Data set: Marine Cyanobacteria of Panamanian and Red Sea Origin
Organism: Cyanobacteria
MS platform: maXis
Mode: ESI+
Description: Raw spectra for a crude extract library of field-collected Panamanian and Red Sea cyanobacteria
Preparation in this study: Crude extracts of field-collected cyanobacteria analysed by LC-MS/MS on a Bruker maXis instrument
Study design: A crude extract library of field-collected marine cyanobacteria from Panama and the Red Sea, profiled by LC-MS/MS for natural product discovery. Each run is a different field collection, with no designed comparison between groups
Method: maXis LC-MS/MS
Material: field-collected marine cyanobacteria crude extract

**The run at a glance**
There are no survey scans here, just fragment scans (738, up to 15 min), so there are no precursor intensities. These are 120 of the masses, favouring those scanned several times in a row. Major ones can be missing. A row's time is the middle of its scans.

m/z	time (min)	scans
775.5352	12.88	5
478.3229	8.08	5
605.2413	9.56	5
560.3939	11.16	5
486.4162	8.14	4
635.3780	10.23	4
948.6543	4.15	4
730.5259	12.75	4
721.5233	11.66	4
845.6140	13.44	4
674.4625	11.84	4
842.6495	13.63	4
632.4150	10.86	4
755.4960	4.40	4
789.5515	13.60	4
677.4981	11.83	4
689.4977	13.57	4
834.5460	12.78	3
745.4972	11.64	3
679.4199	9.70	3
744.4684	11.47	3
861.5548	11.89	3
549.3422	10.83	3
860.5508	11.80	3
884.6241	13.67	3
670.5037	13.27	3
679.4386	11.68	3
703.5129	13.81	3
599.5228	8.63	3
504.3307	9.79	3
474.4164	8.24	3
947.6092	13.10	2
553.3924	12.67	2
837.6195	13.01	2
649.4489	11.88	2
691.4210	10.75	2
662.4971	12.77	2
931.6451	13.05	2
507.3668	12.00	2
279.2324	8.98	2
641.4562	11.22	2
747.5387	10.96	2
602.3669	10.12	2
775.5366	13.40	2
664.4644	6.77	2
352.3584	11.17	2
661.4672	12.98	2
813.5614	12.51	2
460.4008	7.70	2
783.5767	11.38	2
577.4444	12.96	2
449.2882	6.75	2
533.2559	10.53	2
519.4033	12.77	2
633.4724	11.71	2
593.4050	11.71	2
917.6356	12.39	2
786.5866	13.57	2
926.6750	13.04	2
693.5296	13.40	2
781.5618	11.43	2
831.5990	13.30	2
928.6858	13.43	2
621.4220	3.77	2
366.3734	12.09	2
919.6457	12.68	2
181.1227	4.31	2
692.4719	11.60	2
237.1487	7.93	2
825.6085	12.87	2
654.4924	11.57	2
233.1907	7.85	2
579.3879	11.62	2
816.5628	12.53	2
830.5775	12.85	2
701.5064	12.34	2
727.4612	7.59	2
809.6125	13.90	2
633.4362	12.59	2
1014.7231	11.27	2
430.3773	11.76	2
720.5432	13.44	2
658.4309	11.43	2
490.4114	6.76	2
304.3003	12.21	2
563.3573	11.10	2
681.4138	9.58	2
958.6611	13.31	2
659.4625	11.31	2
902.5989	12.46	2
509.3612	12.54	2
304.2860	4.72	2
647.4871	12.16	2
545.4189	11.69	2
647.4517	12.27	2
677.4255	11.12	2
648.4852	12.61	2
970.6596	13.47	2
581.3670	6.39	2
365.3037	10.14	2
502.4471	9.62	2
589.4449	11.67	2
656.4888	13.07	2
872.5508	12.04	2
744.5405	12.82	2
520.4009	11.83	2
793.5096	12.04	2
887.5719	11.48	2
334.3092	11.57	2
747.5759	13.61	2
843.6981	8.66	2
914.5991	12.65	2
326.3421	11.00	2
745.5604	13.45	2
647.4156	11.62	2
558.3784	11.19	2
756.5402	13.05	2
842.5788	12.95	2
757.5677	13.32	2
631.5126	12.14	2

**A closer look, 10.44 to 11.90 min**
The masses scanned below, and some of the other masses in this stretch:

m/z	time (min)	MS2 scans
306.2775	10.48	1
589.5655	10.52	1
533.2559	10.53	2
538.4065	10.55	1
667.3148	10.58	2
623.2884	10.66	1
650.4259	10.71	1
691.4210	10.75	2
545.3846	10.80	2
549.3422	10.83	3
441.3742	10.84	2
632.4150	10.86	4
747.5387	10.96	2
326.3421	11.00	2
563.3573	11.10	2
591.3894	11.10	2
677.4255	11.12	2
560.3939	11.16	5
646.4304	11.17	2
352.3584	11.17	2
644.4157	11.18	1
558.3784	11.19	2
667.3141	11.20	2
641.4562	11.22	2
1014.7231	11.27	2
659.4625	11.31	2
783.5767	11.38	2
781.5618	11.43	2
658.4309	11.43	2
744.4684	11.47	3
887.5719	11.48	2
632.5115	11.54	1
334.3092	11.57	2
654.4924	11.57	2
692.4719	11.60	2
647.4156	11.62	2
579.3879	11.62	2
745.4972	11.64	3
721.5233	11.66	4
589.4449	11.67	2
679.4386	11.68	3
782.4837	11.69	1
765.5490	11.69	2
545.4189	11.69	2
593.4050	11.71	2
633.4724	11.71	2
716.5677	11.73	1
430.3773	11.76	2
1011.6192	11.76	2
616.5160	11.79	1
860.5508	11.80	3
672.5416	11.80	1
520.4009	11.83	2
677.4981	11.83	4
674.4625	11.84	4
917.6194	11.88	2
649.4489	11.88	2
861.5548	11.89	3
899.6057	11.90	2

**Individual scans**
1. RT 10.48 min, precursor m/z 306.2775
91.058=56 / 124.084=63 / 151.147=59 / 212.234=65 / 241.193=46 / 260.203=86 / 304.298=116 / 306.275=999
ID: Tentative composition C18H37NNaO+. Another ion of the same compound would help confirm this.

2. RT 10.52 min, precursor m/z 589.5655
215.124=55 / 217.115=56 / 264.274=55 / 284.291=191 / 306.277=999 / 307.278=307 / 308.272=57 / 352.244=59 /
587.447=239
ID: Tentative composition C36H74N2NaO2+.

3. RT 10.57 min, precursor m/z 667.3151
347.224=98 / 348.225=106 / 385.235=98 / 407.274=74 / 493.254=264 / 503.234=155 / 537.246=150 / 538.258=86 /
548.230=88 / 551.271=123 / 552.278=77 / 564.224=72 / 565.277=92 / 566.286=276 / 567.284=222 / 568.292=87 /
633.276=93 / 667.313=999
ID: C38H43N4O7+; most likely C38H42N4O7 as [M+H]+. No structure assigned. A better scan would help confirm this.
Assigned peaks: 537.246: C32H33N4O4+ loss of C6H10O3; 548.230: C37H30N3O2+; 552.278: C35H38NO5+ loss of C3H5N3O2; 564.224: C37H30N3O3+; 565.277: C34H37N4O4+ loss of C4H6O3; 633.276: C37H37N4O6+; 667.313: C38H43N4O7+ precursor

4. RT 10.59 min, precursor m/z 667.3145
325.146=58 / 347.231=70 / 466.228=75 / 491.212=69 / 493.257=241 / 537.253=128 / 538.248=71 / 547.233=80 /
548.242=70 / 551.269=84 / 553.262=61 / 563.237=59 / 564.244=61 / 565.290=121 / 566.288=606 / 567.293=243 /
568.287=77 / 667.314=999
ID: C38H43N4O7+; most likely C38H42N4O7 as [M+H]+. No structure assigned. A better scan would help confirm this.
Assigned peaks: 538.248: C36H32N3O2+; 547.233: C33H31N4O4+ loss of C5H12O3; 563.237: C36H35O6+ loss of C2H8N4O; 667.314: C38H43N4O7+ precursor

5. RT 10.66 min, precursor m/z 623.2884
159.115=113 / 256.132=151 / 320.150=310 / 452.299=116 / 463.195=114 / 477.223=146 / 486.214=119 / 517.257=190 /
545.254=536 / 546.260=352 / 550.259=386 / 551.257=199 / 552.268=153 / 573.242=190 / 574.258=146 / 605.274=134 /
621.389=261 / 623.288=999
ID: C36H39N4O6+; most likely C36H38N4O6 as [M+H]+. No structure assigned. A better scan would help confirm this.
Assigned peaks: 159.115: C12H15+; 320.150: C17H22NO5+; 486.214: C32H28N3O2+ loss of C4H11NO4; 545.254: C34H33N4O3+ loss of C2H6O3; 550.259: C35H36NO5+ loss of CH3N3O; 551.257: C34H35N2O5+ loss of C2H4N2O; 605.274: C36H37N4O5+ loss of H2O; 623.288: C36H39N4O6+ precursor

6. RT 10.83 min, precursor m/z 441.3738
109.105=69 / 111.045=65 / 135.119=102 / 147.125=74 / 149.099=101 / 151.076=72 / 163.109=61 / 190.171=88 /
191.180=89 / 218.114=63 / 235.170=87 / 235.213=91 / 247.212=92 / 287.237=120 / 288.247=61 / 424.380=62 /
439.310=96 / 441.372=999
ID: Tentative composition C30H49O2+.

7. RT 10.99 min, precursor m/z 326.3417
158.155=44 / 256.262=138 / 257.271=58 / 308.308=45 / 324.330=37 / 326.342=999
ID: Likely amylamine-C16:0, CCCCCCCCCCCCCCCC(=O)NCCCCC or a close isomer (C21H43NO, [M+H]+).
Assigned peaks: 158.155: C9H20NO+ loss of C12H24; 256.262: C16H34NO+ loss of C5H10; 326.342: C21H44NO+ precursor
Possible structures for C21H43NO [M+H]+ (probability): amylamine-C16:0, CCCCCCCCCCCCCCCC(=O)NCCCCC: 0.30; N-dodecylnonanamide, CCCCCCCCCCCCNC(=O)CCCCCCCC: 0.09; N-(3-methylbutyl)hexadecanamide, CCCCCCCCCCCCCCCC(=O)NCCC(C)C: 0.09; other: 0.52

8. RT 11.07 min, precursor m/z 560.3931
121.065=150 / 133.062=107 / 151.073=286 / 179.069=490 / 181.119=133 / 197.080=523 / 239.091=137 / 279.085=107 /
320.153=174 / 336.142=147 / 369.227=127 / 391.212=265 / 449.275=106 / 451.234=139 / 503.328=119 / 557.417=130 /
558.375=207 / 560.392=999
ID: Tentative composition C31H55NNaO6+.
Assigned peaks: 121.065: C8H9O+; 133.062: C7H10NaO+; 151.073: C7H12NaO2+; 181.119: C9H18NaO2+; 336.142: C15H23NNaO6+; 391.212: C20H32NaO6+ loss of C11H23N; 560.392: C31H55NNaO6+ precursor

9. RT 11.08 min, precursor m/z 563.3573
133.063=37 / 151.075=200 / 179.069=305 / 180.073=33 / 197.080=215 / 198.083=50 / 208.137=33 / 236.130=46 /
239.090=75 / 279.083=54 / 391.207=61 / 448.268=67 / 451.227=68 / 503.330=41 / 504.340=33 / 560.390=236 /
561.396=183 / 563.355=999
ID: Tentative composition C30H52NaO8+.
Assigned peaks: 391.207: C20H32NaO6+ loss of C10H20O2; 451.227: C22H36NaO8+ loss of C8H16; 503.330: C28H48NaO6+ loss of C2H4O2; 563.355: C30H52NaO8+ precursor

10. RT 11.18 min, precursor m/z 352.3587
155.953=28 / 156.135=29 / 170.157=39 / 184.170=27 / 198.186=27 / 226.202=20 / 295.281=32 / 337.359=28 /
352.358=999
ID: Tentative composition C23H46NO+.

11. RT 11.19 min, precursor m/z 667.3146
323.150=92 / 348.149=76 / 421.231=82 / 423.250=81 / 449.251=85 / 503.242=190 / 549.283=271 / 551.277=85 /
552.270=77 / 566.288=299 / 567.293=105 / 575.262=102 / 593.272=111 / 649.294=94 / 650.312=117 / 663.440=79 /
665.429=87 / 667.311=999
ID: C38H43N4O7+; most likely C38H42N4O7 as [M+H]+. No structure assigned. A better scan would help confirm this.
Assigned peaks: 348.149: C24H18N3+; 575.262: C35H35N4O4+ loss of C3H8O3; 667.311: C38H43N4O7+ precursor
Possible structures for C38H42N4O7 [M+H]+ (probability): C=Cc1c(C)c2cc3nc(c4c5nc(cc6[nH]c(cc1[nH]2)c(C)c6CC)C(C)=C5C(=O)OC4(O)C(=O)OCC)C(CCC(=O)OCC)C3C: 0.32; COC(=O)CCC1=C(C)C2=NC1=CC1=NC(=Cc3[nH]c(c(=C(C)O)c3C)=CC3=NC(=C2)C(CCC(=O)OC)=C3C)C(C)=C1CCC(=O)OC: 0.04; CCOC(=O)CC(O)=c1c(C)c2[nH]c1=CC1=NC(=CC3=NC(=CC4=NC(=C2)C(C)=C4CCC(=O)OC)C(CCC(=O)OC)=C3C)C(C)=C1C: 0.03; other: 0.61

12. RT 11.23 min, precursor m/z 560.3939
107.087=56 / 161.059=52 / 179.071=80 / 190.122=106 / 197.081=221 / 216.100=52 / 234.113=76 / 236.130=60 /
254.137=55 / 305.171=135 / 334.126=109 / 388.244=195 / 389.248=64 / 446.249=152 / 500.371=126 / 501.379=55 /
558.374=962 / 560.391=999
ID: C31H55NNaO6+; most likely C31H55NO6 as [M+Na]+. No structure assigned. A better scan would help confirm this.
Assigned peaks: 107.087: C8H11+; 179.071: C10H11O3+; 197.081: C10H13O4+; 236.130: C13H18NO3+; 305.171: C16H26NaO4+; 334.126: C15H21NNaO6+; 388.244: C21H35NNaO4+ loss of C10H20O2; 446.249: C23H37NNaO6+ loss of C8H18; 500.371: C29H51NNaO4+ loss of C2H4O2; 560.391: C31H55NNaO6+ precursor

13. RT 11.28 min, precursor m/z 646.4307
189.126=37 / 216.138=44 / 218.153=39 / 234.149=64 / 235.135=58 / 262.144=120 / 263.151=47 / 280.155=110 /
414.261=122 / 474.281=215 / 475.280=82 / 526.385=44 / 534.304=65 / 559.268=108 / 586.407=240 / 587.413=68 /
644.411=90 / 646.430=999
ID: Tentative composition C35H61NNaO8+.
Assigned peaks: 235.135: C14H19O3+; 263.151: C12H23O6+; 414.261: C23H37NNaO4+; 474.281: C25H41NNaO6+ loss of C10H20O2; 534.304: C27H45NNaO8+ loss of C8H16; 586.407: C33H57NNaO6+ loss of C2H4O2; 646.430: C35H61NNaO8+ precursor

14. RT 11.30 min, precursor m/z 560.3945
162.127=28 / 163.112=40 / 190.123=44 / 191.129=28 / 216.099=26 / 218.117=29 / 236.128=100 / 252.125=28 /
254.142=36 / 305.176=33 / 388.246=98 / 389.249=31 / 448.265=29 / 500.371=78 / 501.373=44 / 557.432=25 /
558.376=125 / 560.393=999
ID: C31H55NNaO6+; most likely C31H55NO6 as [M+Na]+. No structure assigned.
Assigned peaks: 163.112: C11H15O+; 190.123: C12H16NO+; 191.129: C9H19O4+; 216.099: C11H15NNaO2+; 252.125: C13H18NO4+; 254.142: C13H20NO4+; 388.246: C21H35NNaO4+ loss of C10H20O2; 448.265: C23H39NNaO6+ loss of C8H16; 500.371: C29H51NNaO4+ loss of C2H4O2; 560.393: C31H55NNaO6+ precursor

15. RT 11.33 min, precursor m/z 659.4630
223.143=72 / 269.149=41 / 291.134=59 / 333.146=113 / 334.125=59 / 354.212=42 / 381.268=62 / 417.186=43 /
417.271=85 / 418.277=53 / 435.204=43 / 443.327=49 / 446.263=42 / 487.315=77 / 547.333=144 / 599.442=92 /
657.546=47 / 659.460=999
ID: C36H64N2NaO7+; most likely C36H64N2O7 as [M+Na]+. No structure assigned. A better scan would help confirm this.
Assigned peaks: 381.268: C22H37O5+; 417.186: C21H30NaO7+; 487.315: C26H44N2NaO5+ loss of C10H20O2; 547.333: C28H48N2NaO7+ loss of C8H16; 659.460: C36H64N2NaO7+ precursor

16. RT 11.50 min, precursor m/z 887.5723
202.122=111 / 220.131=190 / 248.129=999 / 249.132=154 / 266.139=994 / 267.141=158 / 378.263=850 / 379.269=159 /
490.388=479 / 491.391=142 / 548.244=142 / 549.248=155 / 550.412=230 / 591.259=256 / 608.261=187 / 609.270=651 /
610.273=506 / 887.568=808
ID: C55H75N4O6+; most likely C55H74N4O6 as [M+H]+. No structure assigned. Likely class: Tetrapyrroles and derivatives.
Assigned peaks: 202.122: C13H16NO+; 248.129: C14H18NO3+; 266.139: C14H20NO4+; 548.244: C35H34NO5+; 549.248: C33H33N4O4+; 591.259: C35H35N4O5+; 609.270: C35H37N4O6+; 887.568: C55H75N4O6+ precursor
Possible structures for C55H74N4O6 [M+H]+ (probability): Bacteriochlorophyll B, CC=C1c2cc3[nH]c4c(c3C)C(=O)C(C(=O)OC)c4c3nc(cc4[nH]c(cc(n2)C1C)c(C(C)=O)c4C)C(C)C3CCC(=O)OCC=C(C)CCCC(C)CCCC(C)CCCC(C)C: 0.08; C=Cc1c2[nH]c(c1C)C=C1NC(=C3c4[nH]c(c(C)c4C(=O)C3C(=O)OC)C=c3[nH]c(c(C=O)c3CC)=C2)C(CCC(=O)OCC=C(C)CCCC(C)CCCC(C)CCCC(C)C)C1C: 0.05; other: 0.87

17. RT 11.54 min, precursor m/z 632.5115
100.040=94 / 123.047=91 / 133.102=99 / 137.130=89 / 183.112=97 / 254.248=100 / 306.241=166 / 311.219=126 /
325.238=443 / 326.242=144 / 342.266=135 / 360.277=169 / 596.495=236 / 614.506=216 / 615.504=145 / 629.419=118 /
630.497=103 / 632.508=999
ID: Tentative composition C35H70NO8+.
Assigned peaks: 100.040: C4H6NO2+; 133.102: C10H13+; 254.248: C16H32NO+; 306.241: C19H32NO2+; 311.219: C18H31O4+; 325.238: C19H33O4+; 342.266: C19H36NO4+; 360.277: C19H38NO5+; 596.495: C35H66NO6+ loss of 2 H2O; 614.506: C35H68NO7+ loss of H2O; 632.508: C35H70NO8+ precursor

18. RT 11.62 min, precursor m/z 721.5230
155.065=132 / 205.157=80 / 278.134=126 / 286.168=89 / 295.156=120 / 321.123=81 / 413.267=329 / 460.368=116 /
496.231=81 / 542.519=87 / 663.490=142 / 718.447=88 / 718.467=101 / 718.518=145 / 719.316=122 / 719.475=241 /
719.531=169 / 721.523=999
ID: Tentative composition C40H74NaO9+. Another ion of the same compound would help confirm this.

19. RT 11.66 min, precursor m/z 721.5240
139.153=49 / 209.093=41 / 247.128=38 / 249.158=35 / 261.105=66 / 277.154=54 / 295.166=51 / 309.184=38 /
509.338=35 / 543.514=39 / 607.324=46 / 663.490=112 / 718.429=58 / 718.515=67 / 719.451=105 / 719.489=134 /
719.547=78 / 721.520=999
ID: Ion formula C40H74NaO9+; adduct and structure open. Another ion of the same compound would help confirm this.

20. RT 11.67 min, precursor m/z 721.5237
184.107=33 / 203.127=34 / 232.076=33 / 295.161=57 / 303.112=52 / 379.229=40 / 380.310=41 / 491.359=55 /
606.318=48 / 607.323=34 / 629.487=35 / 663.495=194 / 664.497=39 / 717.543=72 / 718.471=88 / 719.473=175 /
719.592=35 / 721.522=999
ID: Ion formula C40H74NaO9+; adduct and structure open. Another ion of the same compound would help confirm this.

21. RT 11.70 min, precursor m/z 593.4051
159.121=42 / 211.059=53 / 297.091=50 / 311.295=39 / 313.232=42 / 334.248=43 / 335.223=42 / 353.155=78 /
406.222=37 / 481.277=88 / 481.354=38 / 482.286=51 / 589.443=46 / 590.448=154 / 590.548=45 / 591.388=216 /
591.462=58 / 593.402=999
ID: Tentative composition C32H58NaO8+. A better scan would help confirm this.

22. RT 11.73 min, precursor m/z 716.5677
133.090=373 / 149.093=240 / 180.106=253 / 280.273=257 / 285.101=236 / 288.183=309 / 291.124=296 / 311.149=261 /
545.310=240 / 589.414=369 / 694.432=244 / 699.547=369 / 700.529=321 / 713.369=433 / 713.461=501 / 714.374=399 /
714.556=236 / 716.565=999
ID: Tentative composition C40H78NO9+. A better scan would help confirm this.

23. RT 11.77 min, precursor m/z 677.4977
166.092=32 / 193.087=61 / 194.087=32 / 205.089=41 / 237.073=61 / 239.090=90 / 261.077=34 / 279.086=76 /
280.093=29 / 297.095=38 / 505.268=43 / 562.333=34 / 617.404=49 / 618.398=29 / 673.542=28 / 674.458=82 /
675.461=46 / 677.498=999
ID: Tentative composition C38H70NaO8+. Another ion of the same compound would help confirm this.

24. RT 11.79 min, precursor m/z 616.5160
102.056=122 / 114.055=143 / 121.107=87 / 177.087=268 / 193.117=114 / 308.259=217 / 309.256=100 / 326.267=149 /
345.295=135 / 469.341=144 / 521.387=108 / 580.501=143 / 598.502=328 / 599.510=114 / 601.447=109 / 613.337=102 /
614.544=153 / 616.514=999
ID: Tentative composition C35H70NO7+.

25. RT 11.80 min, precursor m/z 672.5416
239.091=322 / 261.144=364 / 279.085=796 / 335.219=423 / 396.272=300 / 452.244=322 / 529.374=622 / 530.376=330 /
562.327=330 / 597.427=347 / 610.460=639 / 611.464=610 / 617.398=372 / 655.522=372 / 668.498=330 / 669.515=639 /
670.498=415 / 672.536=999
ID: Ion formula C38H74NO8+; adduct and structure open. A better scan would help confirm this.

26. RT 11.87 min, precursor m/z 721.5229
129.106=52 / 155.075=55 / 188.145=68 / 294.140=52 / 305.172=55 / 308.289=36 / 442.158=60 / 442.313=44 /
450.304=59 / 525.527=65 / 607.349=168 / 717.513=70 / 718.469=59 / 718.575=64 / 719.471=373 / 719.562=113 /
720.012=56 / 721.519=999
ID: Tentative composition C40H74NaO9+. Another ion of the same compound would help confirm this.

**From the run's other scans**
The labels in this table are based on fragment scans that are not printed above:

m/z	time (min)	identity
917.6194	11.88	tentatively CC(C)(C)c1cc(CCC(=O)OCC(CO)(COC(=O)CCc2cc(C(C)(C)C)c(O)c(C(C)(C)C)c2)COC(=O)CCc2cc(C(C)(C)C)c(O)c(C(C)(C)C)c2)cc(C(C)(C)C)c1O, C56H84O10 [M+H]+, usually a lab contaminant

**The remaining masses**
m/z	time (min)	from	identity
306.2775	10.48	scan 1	tentatively C18H37NNaO+
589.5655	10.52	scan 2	tentatively C36H74N2NaO2+
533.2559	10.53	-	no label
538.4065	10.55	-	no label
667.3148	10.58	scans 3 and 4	probably C38H42N4O7 [M+H]+
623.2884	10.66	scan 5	probably C36H38N4O6 [M+H]+
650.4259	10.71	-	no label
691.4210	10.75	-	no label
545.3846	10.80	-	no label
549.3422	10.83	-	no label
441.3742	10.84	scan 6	tentatively C30H49O2+
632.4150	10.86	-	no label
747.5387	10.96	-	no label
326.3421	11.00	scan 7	likely amylamine-C16:0 or an isomer, C21H43NO [M+H]+, usually a lab contaminant
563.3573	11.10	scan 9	tentatively C30H52NaO8+
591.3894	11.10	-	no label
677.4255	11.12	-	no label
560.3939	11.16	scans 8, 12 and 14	probably C31H55NO6 [M+Na]+
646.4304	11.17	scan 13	tentatively C35H61NNaO8+
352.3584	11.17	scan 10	tentatively C23H46NO+
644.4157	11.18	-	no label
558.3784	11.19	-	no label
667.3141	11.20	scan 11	probably C38H42N4O7 [M+H]+
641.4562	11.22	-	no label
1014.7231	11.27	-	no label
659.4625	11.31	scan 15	probably C36H64N2O7 [M+Na]+
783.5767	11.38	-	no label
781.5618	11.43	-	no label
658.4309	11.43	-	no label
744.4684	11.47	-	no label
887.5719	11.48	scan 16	probably C55H74N4O6 [M+H]+
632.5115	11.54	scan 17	tentatively C35H70NO8+
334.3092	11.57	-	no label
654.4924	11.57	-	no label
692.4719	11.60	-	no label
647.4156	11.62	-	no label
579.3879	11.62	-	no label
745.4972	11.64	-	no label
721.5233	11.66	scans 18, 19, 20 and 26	tentatively C40H74NaO9+, in a PEG-type series, so probably a contaminant
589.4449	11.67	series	likely a PEG-type polymer or detergent, in a series 44.026 Da apart in neutral mass
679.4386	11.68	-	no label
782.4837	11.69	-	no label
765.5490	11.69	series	likely a PEG-type polymer or detergent, in a series 44.026 Da apart in neutral mass
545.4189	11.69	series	likely a PEG-type polymer or detergent, in a series 44.026 Da apart in neutral mass
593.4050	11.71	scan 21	tentatively C32H58NaO8+
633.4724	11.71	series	likely a PEG-type polymer or detergent, in a series 44.026 Da apart in neutral mass
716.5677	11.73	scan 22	tentatively C40H78NO9+
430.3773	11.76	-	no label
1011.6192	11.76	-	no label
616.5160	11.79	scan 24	tentatively C35H70NO7+
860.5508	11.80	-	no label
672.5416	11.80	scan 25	probably C38H74NO8+
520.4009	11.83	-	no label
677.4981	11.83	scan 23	tentatively C38H70NaO8+, in a PEG-type series, so probably a contaminant
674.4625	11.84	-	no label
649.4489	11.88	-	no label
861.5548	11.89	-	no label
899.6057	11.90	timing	probably [M+H-H2O]+ of the molecule that gives 917.6194 (C56H84O10), usually a lab contaminant

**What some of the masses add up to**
- At 11.88 min, 2 masses probably come from one molecule, tentatively CC(C)(C)c1cc(CCC(=O)OCC(CO)(COC(=O)CCc2cc(C(C)(C)C)c(O)c(C(C)(C)C)c2)COC(=O)CCc2cc(C(C)(C)C)c(O)c(C(C)(C)C)c2)cc(C(C)(C)C)c1O (C56H84O10), usually a lab contaminant: 917.6194 [M+H]+ and 899.6057 [M+H-H2O]+.